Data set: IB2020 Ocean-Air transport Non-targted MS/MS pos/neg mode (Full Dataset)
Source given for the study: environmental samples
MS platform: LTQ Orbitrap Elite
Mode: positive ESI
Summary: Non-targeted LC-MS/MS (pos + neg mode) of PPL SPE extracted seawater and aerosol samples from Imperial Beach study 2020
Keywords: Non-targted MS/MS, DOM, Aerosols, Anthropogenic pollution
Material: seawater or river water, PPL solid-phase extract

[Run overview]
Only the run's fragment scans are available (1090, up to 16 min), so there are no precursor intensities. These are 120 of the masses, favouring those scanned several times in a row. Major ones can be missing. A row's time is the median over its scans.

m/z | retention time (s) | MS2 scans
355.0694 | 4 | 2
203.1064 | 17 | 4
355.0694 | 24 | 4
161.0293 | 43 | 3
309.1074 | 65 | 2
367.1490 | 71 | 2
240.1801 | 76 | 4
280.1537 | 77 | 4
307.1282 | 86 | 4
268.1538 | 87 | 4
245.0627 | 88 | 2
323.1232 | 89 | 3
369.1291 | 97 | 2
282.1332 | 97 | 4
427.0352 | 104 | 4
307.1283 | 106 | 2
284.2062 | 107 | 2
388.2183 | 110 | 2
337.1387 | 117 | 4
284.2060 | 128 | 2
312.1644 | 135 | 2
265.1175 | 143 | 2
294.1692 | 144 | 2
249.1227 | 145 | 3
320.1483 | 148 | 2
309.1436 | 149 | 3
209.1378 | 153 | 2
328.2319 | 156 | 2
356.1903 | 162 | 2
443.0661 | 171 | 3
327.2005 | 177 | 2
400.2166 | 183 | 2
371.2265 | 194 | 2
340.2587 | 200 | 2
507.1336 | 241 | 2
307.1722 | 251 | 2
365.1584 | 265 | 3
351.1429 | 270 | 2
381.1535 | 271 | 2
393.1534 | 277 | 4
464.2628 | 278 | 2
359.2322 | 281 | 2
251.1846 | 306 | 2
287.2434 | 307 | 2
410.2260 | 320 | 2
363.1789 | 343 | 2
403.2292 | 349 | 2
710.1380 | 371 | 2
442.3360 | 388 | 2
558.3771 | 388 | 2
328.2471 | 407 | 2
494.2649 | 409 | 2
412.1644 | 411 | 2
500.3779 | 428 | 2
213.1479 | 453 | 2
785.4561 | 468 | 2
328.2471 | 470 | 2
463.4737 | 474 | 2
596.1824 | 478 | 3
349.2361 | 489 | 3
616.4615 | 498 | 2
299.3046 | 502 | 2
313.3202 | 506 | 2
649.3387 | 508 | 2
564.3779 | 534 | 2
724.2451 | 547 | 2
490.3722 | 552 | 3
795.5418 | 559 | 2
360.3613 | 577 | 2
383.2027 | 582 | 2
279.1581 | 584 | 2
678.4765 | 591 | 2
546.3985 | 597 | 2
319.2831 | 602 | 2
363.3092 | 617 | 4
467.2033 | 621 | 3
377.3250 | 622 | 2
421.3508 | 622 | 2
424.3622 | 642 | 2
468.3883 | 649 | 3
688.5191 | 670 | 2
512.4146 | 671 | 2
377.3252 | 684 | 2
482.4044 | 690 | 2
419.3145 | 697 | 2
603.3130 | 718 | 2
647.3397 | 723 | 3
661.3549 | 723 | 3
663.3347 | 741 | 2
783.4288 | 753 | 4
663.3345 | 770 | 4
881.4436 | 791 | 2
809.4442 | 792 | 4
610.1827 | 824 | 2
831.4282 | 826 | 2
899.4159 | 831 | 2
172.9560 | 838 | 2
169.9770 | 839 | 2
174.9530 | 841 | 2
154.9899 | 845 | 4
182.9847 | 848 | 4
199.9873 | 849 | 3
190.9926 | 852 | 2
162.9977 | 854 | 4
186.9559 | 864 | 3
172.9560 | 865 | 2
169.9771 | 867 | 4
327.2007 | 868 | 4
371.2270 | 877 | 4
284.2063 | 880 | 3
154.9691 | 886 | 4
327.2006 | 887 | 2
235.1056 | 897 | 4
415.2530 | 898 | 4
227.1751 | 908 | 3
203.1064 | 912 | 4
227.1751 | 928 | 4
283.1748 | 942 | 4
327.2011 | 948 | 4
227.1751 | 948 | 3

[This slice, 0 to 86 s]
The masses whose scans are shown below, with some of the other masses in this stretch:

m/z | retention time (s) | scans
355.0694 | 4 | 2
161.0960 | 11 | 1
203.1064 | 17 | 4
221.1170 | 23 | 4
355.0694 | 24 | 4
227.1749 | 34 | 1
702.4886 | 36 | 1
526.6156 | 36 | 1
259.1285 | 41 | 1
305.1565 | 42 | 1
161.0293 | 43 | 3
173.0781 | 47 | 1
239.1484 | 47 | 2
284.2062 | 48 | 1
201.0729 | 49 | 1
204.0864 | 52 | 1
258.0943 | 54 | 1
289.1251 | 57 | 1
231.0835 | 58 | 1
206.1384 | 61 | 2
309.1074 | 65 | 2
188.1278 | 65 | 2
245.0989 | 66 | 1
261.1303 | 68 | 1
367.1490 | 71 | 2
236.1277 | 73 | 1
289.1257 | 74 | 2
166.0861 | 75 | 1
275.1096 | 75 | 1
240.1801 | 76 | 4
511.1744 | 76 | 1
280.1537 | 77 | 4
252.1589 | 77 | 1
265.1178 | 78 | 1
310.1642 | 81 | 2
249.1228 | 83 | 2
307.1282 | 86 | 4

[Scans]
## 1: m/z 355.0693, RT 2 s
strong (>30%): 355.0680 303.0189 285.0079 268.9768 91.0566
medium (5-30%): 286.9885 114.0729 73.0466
Likely siloxane background ion.

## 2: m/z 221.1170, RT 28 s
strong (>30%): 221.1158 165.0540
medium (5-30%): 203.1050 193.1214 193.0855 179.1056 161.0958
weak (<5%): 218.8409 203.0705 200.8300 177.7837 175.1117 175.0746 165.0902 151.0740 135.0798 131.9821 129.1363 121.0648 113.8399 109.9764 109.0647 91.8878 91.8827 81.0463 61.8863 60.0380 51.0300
Likely formula C13H16O3 ([M+H]+, ion C13H17O3+).
Assigned peaks:
  m/z 221.1158 C13H17O3+ precursor
  m/z 203.1050 C13H15O2+ loss of H2O
  m/z 193.1214 C12H17O2+ loss of CO
  m/z 193.0855 C11H13O3+ loss of C2H4
  m/z 179.1056 C11H15O2+ loss of C2H2O
  m/z 175.0746 C11H11O2+ loss of C2H6O
  m/z 165.0902 C10H13O2+ loss of C3H4O
  m/z 165.0540 C9H9O3+ loss of C4H8
  m/z 161.0958 C11H13O+ loss of C2H4O2
  m/z 151.0740 C9H11O2+ loss of C4H6O
  m/z 135.0798 C9H11O+ loss of C4H6O2
  m/z 121.0648 C8H9O+
  m/z 109.0647 C7H9O+

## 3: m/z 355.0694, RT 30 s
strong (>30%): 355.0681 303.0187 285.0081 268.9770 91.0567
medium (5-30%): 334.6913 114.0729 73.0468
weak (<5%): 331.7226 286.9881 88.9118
Likely siloxane background ion.

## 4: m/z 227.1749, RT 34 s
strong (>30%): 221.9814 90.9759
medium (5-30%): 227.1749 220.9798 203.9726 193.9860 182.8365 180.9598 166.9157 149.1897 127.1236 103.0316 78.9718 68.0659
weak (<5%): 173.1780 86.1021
Composition C12H23N2O2+; not identified further. This scan alone may not settle the call. Some main peaks are unassigned, so the spectrum may be mixed.

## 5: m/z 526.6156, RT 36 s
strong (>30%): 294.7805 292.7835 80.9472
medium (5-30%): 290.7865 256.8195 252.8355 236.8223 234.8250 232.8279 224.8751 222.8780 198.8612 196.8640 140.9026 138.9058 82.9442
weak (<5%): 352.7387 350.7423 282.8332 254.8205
Likely inorganic or metal-containing ion.

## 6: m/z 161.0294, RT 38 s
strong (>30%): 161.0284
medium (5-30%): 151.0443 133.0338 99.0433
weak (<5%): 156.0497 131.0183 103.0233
Likely magnesium adduct ion: MgC4H9O5+. This scan alone may not settle the call.

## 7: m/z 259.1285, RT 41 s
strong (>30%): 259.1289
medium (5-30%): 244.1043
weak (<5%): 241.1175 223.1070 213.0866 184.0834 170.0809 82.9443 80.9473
Neutral losses: 2 H2O to 223.1070. Tentative formulas, best first: C11H19N2O5+ 0.42. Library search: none.

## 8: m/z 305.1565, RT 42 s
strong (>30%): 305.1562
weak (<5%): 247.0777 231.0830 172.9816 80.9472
Best ion formula, uncertain: C12H26NaO7+. Another ion of the same compound would help confirm this.
Assigned peaks:
  m/z 305.1562 C12H26NaO7+ precursor
  m/z 247.0777 C8H16NaO7+ loss of C4H10
  m/z 231.0830 C8H16NaO6+ loss of C4H10O

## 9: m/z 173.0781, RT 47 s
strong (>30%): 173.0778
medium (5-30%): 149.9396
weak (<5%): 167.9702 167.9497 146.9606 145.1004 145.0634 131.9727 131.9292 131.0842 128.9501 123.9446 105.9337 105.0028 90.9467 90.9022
Likely inorganic or metal-containing ion.

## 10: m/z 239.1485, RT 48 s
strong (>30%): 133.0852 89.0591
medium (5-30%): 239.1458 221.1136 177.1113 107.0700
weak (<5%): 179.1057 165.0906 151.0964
Tentatively pentaethylene glycol, OCCOCCOCCOCCOCCO (C10H22O6, [M+H]+). Likely class: Organooxygen compounds.
Assigned peaks:
  m/z 239.1458 C10H23O6+ precursor
  m/z 177.1113 C8H17O4+ loss of C2H6O2
  m/z 151.0964 C6H15O4+ loss of C4H8O2
  m/z 133.0852 C6H13O3+
  m/z 107.0700 C4H11O3+
  m/z 89.0591 C4H9O2+
Candidates for C10H22O6 [M+H]+, with the chance of each:
  pentaethylene glycol, OCCOCCOCCOCCOCCO: 0.60
  something else: 0.40

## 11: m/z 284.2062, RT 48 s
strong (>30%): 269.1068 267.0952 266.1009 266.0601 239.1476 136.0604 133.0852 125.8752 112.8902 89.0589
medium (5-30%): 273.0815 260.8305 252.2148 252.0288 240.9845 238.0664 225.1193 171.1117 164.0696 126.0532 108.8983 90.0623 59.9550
Composition C12H30NO6+; not identified further. This scan alone may not settle the call.

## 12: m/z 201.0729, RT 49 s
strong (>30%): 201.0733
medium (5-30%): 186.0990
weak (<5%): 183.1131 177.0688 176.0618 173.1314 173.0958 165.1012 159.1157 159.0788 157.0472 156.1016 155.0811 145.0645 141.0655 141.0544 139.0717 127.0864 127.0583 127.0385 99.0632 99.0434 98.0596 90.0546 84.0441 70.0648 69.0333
Best ion formula, uncertain: C7H14NaO5+. The call may need more than this one scan.

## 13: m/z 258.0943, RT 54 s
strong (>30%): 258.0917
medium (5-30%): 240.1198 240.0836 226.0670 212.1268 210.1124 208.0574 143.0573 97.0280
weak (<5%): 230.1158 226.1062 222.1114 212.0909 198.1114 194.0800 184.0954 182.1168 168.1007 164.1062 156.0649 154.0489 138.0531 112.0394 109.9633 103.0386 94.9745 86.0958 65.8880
Best ion formula, uncertain: C9H17NNaO6+. This scan alone may not settle the call.

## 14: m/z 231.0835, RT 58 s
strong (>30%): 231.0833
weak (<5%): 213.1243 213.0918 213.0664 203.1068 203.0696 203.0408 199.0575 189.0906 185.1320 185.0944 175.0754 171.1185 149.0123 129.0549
Best ion formula, uncertain: C8H16NaO6+. Another ion of the same compound would help confirm this.

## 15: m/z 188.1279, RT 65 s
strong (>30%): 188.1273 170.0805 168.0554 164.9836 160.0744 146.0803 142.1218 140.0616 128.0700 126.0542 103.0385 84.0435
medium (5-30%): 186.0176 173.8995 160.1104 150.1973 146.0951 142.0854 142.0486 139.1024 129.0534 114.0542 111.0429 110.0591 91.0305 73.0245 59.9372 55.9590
Best ion formula, uncertain: C9H18NO3+.

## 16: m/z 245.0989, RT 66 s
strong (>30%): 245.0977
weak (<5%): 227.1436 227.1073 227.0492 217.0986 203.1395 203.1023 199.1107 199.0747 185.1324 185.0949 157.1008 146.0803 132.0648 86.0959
Fragments with one fitting formula: 157.1008 C12H13+, 86.0959 C5H12N+. Formula: undetermined. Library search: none.

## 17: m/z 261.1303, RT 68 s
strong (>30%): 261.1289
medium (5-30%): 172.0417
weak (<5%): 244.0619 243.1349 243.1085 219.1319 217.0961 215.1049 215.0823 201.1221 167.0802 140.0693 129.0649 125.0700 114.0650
Best ion formula, uncertain: C10H22NaO6+. Another ion of the same compound would help confirm this.

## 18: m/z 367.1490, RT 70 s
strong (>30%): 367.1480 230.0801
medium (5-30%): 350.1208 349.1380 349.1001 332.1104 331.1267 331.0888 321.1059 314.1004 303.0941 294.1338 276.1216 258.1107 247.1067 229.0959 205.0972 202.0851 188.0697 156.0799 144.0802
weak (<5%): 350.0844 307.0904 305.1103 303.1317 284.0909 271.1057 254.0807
Tentatively Tryptophan 2-C-mannoside, NC(Cc1c(C2OC(CO)C(O)C(O)C2O)[nH]c2ccccc12)C(=O)O (C17H22N2O7, [M+H]+).
Assigned peaks:
  m/z 367.1480 C17H23N2O7+ precursor
  m/z 350.1208 C17H20NO7+ loss of NH3
  m/z 349.1380 C17H21N2O6+ loss of H2O
  m/z 332.1104 C17H18NO6+ loss of H2O + NH3
  m/z 331.1267 C17H19N2O5+ loss of 2 H2O
  m/z 321.1059 C15H17N2O6+ loss of C2H6O
  m/z 314.1004 C17H16NO5+ loss of 2 H2O + NH3
  m/z 307.0904 C14H15N2O6+ loss of C3H8O
  m/z 305.1103 C15H17N2O5+ loss of C2H6O2
  m/z 303.1317 C16H19N2O4+ loss of CH2O2 + H2O
  m/z 284.0909 C16H14NO4+
  m/z 276.1216 C15H18NO4+ loss of C2H5NO3
  m/z 271.1057 C15H15N2O3+
  m/z 258.1107 C15H16NO3+
  m/z 247.1067 C13H15N2O3+
  m/z 230.0801 C13H12NO3+
  m/z 229.0959 C13H13N2O2+
  m/z 202.0851 C12H12NO2+
  m/z 188.0697 C11H10NO2+
  m/z 156.0799 C11H10N+
  m/z 144.0802 C10H10N+
Candidates for C17H22N2O7 [M+H]+, with the chance of each:
  Tryptophan 2-C-mannoside, NC(Cc1c(C2OC(CO)C(O)C(O)C2O)[nH]c2ccccc12)C(=O)O: 0.60
  O=C(O)C1Cc2c([nH]c3ccccc23)C(C(O)C(O)C(O)C(O)CO)N1: 0.10
  1-beta-D-Glucopyranosyl-L-tryptophan, NC(Cc1cn(C2OC(CO)C(O)C(O)C2O)c2ccccc12)C(=O)O: 0.06
  something else: 0.24

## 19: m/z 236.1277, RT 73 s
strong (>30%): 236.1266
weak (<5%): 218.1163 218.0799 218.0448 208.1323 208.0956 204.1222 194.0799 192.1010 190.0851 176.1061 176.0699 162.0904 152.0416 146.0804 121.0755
Best ion formula, uncertain: C13H18NO3+.
Assigned peaks:
  m/z 236.1266 C13H18NO3+ precursor
  m/z 218.1163 C13H16NO2+ loss of H2O
  m/z 208.1323 C12H18NO2+ loss of CO
  m/z 208.0956 C11H14NO3+ loss of C2H4
  m/z 194.0799 C10H12NO3+ loss of C3H6
  m/z 192.1010 C11H14NO2+ loss of C2H4O
  m/z 190.0851 C11H12NO2+ loss of C2H6O
  m/z 176.1061 C11H14NO+ loss of C2H4O2
  m/z 176.0699 C10H10NO2+ loss of C3H8O
  m/z 162.0904 C10H12NO+ loss of C3H6O2
  m/z 146.0804 C6H12NO3+ loss of C7H6

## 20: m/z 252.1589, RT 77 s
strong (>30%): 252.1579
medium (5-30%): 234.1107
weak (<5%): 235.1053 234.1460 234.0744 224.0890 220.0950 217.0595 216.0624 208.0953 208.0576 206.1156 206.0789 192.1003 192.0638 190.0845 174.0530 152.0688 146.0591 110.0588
Best ion formula, uncertain: C14H22NO3+.

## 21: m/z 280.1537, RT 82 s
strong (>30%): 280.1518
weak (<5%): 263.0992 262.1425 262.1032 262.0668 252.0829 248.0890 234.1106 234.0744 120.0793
Composition C15H22NO4+; not identified further. Another ion of the same compound would help confirm this.

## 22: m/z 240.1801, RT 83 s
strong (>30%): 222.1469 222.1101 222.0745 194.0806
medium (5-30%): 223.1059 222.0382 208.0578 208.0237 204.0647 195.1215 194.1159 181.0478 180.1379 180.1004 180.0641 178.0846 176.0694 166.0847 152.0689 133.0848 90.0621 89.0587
Composition C10H26NO5+; not identified further. This scan alone may not settle the call.

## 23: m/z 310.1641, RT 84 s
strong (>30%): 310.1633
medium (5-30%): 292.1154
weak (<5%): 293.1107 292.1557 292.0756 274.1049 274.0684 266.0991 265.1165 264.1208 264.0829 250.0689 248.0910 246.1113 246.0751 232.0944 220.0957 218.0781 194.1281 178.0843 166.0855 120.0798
Best ion formula, uncertain: C16H24NO5+.

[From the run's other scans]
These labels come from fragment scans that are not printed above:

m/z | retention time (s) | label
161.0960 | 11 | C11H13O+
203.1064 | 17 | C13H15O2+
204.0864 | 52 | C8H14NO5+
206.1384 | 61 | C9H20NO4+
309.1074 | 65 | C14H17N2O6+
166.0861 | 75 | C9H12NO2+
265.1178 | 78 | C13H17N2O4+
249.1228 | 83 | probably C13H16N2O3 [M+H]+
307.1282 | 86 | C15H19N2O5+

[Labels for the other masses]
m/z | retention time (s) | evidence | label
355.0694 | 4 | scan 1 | probably a siloxane background ion
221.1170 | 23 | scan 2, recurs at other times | probably C13H16O3 [M+H]+ (perhaps background, or a peak's tail)
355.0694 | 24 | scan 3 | probably a siloxane background ion
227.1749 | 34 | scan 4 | probably C12H23N2O2+ (the spectrum may be mixed)
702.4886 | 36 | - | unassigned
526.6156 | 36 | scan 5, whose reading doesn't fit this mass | unassigned
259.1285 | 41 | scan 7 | unassigned
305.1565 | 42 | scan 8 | tentatively C12H26NaO7+
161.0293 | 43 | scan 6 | probably a magnesium adduct ion
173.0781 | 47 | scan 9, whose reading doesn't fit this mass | unassigned
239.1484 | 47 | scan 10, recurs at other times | tentatively pentaethylene glycol, C10H22O6 [M+H]+, usually a lab contaminant (perhaps background, or a peak's tail)
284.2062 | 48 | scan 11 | probably C12H30NO6+
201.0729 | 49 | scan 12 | tentatively C7H14NaO5+
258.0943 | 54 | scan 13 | tentatively C9H17NNaO6+
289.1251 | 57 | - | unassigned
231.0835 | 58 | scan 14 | tentatively C8H16NaO6+
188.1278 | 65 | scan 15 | tentatively C9H18NO3+
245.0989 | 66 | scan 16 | unassigned
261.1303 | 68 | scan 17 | tentatively C10H22NaO6+
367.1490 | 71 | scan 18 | tentatively Tryptophan 2-C-mannoside, C17H22N2O7 [M+H]+
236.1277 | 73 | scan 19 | tentatively C13H18NO3+
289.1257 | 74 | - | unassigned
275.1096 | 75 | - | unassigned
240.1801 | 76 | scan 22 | probably C10H26NO5+
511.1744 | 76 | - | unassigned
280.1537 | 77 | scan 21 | probably C15H22NO4+
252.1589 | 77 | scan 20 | tentatively C14H22NO3+
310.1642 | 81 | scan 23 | tentatively C16H24NO5+